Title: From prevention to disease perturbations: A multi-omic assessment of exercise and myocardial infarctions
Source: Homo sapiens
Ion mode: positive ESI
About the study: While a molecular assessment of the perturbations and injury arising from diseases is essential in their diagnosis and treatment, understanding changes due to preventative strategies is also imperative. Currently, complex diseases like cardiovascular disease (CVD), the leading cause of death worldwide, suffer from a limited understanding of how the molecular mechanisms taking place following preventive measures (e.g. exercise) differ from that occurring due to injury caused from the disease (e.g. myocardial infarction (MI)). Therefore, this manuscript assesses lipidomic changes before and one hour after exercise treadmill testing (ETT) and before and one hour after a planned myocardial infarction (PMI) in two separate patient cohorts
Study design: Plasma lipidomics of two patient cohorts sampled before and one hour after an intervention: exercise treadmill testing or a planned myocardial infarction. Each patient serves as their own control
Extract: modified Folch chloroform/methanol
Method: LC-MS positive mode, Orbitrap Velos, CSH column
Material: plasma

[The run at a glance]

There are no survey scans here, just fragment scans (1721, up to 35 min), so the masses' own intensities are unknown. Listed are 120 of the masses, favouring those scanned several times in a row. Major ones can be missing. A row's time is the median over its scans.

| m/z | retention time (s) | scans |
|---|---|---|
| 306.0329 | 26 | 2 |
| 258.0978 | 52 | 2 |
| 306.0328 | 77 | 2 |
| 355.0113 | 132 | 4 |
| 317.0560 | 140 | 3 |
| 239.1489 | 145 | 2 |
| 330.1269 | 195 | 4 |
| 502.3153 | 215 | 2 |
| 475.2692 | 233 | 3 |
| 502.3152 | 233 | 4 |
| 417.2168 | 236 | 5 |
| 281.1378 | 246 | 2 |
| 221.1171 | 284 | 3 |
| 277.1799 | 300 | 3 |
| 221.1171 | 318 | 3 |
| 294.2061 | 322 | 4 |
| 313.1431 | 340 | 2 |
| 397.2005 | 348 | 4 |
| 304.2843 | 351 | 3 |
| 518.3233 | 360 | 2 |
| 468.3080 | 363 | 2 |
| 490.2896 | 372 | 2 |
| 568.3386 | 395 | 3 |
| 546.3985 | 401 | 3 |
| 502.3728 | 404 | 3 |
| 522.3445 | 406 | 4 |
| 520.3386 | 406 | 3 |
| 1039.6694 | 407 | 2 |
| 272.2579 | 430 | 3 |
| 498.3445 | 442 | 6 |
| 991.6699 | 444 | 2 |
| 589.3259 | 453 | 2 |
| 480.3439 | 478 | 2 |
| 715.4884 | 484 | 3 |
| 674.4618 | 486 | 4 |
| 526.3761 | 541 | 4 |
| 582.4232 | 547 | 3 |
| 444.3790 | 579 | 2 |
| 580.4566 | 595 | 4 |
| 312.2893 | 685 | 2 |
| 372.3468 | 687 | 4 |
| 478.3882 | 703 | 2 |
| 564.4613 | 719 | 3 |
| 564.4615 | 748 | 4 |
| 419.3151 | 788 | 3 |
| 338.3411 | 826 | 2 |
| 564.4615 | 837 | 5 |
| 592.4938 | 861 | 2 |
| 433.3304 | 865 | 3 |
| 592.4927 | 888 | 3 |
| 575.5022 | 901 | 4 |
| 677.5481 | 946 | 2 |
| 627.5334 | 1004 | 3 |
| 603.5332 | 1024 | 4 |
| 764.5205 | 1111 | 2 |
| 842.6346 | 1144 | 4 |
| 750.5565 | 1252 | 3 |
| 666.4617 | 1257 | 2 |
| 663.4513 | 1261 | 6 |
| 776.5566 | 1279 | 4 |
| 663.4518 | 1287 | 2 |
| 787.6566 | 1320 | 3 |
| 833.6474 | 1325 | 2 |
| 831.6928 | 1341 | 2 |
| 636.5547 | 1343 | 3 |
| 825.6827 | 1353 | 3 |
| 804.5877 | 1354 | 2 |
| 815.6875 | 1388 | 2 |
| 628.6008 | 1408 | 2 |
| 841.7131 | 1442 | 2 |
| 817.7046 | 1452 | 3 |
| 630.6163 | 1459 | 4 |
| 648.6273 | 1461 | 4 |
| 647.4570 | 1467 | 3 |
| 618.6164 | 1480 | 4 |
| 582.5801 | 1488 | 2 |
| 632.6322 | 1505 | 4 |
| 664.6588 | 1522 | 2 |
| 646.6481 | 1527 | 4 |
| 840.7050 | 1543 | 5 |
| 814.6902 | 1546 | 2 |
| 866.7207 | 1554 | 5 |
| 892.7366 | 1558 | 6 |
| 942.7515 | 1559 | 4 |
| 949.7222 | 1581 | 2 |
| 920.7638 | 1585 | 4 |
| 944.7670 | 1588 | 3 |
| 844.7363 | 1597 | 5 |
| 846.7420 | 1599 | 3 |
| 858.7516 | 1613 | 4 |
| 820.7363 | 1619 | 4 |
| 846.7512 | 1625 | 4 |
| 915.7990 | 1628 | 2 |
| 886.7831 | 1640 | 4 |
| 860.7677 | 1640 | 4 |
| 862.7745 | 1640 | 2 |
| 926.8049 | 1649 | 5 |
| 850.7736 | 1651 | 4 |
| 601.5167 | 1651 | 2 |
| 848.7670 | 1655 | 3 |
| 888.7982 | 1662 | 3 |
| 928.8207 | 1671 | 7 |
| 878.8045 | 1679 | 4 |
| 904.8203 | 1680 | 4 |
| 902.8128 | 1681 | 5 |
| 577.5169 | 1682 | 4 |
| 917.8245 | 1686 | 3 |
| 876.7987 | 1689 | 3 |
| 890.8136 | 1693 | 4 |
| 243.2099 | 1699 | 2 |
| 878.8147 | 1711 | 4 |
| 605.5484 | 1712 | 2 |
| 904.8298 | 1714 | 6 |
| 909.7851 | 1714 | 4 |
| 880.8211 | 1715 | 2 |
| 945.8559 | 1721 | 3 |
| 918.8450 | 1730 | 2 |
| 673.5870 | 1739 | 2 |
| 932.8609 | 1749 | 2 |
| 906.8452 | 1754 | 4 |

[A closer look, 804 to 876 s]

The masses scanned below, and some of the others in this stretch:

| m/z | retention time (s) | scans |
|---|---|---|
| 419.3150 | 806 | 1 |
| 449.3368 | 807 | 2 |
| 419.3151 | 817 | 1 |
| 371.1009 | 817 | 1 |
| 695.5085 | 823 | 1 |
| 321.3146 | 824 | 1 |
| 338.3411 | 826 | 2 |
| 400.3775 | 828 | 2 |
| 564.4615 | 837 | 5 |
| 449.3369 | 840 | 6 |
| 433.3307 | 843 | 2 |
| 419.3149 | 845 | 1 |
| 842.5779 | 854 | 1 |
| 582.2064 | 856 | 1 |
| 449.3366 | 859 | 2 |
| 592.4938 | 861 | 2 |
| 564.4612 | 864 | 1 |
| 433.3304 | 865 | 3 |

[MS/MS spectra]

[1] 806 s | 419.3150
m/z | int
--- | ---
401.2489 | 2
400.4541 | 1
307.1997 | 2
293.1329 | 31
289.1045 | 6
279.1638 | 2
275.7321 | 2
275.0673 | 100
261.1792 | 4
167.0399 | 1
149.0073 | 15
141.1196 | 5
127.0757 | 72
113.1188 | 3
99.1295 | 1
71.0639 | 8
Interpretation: The ion is C26H43O4+. A better scan would help confirm this. Much of the strong signal is not assigned to this ion.

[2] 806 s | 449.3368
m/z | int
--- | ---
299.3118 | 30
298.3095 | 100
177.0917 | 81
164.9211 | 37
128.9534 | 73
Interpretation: Best ion formula, uncertain: C26H45N2O4+. A better scan would help confirm this.
Annotated peaks: 298.3095 = C19H40NO+; 177.0917 = C11H13O2+

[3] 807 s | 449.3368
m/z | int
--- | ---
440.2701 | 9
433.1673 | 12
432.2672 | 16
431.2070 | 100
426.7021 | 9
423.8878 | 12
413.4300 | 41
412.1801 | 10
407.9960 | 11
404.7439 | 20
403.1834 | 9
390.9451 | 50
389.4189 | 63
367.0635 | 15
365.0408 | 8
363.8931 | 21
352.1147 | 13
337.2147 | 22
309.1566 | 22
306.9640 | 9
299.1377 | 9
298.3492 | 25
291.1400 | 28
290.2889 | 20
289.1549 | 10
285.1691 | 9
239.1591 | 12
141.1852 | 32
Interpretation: Best ion formula, uncertain: C26H45N2O4+. A better scan would help confirm this. Much of the strong signal is not assigned to this ion.

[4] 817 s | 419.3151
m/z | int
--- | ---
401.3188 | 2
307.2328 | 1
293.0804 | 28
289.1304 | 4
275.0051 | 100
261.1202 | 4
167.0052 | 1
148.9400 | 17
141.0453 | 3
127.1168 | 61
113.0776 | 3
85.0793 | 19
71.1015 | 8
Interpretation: The ion is C26H43O4+. A better scan would help confirm this. Much of the strong signal is not assigned to this ion.

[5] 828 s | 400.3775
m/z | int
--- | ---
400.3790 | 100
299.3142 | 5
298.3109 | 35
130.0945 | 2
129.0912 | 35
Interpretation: Best ion formula, uncertain: C24H50NO3+.
Annotated peaks: 400.3790 = precursor; 298.3109 = C19H40NO+; 129.0912 = C7H13O2+

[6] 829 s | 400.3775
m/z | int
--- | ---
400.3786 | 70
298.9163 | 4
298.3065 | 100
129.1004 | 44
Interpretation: Best ion formula, uncertain: C24H50NO3+. Much of the strong signal is not assigned to this ion.

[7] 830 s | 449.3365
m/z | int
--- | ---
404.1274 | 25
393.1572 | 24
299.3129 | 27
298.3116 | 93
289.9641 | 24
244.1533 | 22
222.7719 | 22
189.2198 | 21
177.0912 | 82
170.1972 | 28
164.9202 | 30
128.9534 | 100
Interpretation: Best ion formula, uncertain: C26H45N2O4+. A better scan would help confirm this.

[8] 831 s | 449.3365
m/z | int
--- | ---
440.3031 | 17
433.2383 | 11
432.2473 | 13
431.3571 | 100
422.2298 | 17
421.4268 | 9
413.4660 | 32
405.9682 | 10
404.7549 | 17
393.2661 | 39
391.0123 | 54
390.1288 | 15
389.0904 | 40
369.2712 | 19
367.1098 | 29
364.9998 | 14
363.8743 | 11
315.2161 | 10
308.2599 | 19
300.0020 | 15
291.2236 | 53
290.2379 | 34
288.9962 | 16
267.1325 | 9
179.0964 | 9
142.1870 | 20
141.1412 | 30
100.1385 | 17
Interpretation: Best ion formula, uncertain: C26H45N2O4+. A better scan would help confirm this. Much of the strong signal is not assigned to this ion.

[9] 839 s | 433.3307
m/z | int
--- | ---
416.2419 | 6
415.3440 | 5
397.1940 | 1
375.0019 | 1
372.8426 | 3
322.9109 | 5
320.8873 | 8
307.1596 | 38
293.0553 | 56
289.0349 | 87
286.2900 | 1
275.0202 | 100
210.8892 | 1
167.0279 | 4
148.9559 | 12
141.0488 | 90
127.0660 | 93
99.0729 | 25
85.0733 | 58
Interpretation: Best ion formula, uncertain: C27H45O4+. A better scan would help confirm this. Much of the strong signal is not assigned to this ion.

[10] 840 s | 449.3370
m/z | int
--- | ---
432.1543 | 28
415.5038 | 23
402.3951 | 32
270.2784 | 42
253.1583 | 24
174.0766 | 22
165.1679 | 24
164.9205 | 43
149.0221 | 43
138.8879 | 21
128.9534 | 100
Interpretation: Best ion formula, uncertain: C26H45N2O4+. A better scan would help confirm this.

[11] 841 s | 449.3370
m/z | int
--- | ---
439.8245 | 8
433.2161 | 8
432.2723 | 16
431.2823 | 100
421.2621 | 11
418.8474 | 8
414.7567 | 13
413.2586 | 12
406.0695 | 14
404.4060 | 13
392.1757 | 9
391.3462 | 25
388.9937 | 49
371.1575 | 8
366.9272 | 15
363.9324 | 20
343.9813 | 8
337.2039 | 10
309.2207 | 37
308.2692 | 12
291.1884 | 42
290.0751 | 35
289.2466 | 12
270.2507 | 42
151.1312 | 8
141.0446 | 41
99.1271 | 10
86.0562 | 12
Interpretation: Best ion formula, uncertain: C26H45N2O4+. A better scan would help confirm this. Much of the strong signal is not assigned to this ion.

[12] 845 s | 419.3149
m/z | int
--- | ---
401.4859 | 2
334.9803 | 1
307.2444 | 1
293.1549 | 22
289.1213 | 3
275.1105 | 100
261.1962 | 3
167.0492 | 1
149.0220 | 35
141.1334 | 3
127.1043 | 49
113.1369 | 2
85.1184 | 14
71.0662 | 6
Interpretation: Best ion formula, uncertain: C26H43O4+. A better scan would help confirm this. Much of the strong signal is not assigned to this ion.

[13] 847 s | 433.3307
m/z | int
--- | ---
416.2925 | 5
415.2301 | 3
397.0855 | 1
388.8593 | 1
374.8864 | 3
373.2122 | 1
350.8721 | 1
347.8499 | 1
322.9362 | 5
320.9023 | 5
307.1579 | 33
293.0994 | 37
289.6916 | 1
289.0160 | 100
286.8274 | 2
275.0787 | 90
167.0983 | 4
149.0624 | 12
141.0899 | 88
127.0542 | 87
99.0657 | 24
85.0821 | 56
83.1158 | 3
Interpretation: Best ion formula, uncertain: C27H45O4+. A better scan would help confirm this. Much of the strong signal is not assigned to this ion.

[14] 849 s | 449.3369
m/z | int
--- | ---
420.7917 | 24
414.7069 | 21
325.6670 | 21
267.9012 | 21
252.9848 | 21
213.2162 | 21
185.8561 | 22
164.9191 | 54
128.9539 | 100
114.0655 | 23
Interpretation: Best ion formula, uncertain: C26H45N2O4+. A better scan would help confirm this.

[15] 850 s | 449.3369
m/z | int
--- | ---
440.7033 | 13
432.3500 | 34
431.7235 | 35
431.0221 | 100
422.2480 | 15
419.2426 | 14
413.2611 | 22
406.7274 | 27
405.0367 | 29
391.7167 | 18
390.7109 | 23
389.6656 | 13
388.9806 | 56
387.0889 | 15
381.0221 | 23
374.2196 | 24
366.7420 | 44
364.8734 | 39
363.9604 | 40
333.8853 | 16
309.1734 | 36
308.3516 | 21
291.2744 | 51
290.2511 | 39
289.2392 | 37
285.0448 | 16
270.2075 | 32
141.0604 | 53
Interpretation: Best ion formula, uncertain: C26H45N2O4+. A better scan would help confirm this. Much of the strong signal is not assigned to this ion.

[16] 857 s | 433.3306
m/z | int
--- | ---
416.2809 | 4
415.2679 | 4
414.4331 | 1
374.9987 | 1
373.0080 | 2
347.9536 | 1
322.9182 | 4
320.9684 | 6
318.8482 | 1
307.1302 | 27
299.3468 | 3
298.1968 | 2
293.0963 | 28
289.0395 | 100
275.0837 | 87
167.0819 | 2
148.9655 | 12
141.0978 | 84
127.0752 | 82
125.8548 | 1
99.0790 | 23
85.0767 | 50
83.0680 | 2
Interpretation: Best ion formula, uncertain: C27H45O4+. A better scan would help confirm this. Much of the strong signal is not assigned to this ion.

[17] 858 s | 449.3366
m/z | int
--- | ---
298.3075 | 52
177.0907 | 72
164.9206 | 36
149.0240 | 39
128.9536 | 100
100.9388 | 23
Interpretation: Best ion formula, uncertain: C26H45N2O4+. A better scan would help confirm this.

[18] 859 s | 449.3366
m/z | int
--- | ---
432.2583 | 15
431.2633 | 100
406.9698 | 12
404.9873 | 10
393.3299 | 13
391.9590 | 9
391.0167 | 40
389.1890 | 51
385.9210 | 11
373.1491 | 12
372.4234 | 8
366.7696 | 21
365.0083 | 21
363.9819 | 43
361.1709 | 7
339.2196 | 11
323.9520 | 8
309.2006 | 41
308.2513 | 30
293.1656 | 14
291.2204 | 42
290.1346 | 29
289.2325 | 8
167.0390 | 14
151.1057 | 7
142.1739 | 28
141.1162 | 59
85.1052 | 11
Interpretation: Best ion formula, uncertain: C26H45N2O4+. A better scan would help confirm this. Much of the strong signal is not assigned to this ion.

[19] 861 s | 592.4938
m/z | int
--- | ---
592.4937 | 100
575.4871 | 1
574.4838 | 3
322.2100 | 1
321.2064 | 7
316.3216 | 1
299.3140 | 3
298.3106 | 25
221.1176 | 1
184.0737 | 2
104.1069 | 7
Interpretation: Mass differences fit H2O to 574.4838. Ranked ion formulas (unconfirmed): C36H66NO5+ 0.89. The first would be C36H65NO5 as [M+H]+. Assuming C36H66NO5+: assigned ions: 574.4838 C36H64NO4+, 321.2064 C19H29O4+, 298.3106 C19H40NO+, 104.1069 C5H14NO+.

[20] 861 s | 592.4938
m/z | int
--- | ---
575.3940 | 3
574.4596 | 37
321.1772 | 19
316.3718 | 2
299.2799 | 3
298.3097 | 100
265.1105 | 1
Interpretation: Ranked ion formulas (unconfirmed): C36H66NO5+ 0.12.

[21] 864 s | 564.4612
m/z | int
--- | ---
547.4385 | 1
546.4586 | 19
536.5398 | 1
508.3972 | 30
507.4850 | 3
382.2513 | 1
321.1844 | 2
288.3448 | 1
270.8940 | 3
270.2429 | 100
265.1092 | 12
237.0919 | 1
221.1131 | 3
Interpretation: Ranked ion formulas (unconfirmed): C34H62NO5+ 0.78. The first would be C34H58O5 as [M+NH4]+. Assuming C34H62NO5+: peaks explained: 508.3972 C30H54NO5+, 270.2429 C16H32NO2+.

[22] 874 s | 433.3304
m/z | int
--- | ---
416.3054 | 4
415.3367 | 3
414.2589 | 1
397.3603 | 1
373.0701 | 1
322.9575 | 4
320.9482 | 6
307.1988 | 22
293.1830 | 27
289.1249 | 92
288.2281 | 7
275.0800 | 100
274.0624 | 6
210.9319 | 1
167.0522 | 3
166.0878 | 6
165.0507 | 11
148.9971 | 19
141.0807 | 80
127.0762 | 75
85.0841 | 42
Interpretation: Best ion formula, uncertain: C27H45O4+. A better scan would help confirm this. Much of the strong signal is not assigned to this ion.

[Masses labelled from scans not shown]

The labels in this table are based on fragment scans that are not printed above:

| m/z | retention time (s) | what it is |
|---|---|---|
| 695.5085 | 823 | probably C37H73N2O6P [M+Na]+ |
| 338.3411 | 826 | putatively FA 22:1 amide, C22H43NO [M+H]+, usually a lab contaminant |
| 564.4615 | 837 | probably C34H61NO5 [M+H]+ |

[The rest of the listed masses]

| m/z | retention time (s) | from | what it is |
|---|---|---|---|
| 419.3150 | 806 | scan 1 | probably C26H43O4+ (the spectrum may be mixed) |
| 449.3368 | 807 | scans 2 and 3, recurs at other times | tentatively C26H45N2O4+ (perhaps background, or a peak's tail) |
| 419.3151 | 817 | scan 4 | probably C26H43O4+ (the spectrum may be mixed) |
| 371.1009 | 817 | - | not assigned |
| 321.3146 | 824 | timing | probably [M+H-NH3]+ of the molecule that gives 338.3411 (putatively FA 22:1 amide), usually a lab contaminant |
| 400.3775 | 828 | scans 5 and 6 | tentatively C24H50NO3+ |
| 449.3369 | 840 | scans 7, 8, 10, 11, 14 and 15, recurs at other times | tentatively C26H45N2O4+ (perhaps background, or a peak's tail) |
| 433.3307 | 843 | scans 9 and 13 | tentatively C27H45O4+ (the spectrum may be mixed) |
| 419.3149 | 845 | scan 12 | tentatively C26H43O4+ (the spectrum may be mixed) |
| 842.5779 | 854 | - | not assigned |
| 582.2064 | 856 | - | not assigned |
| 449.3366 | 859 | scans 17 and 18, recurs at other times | tentatively C26H45N2O4+ (perhaps background, or a peak's tail) |
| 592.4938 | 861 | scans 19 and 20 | not assigned |
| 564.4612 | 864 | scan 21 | not assigned |
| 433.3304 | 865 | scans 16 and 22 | tentatively C27H45O4+ (the spectrum may be mixed) |

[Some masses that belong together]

- At 826 s, 2 masses probably come from one molecule, putatively FA 22:1 amide (C22H43NO), usually a lab contaminant: 338.3411 [M+H]+ and 321.3146 [M+H-NH3]+.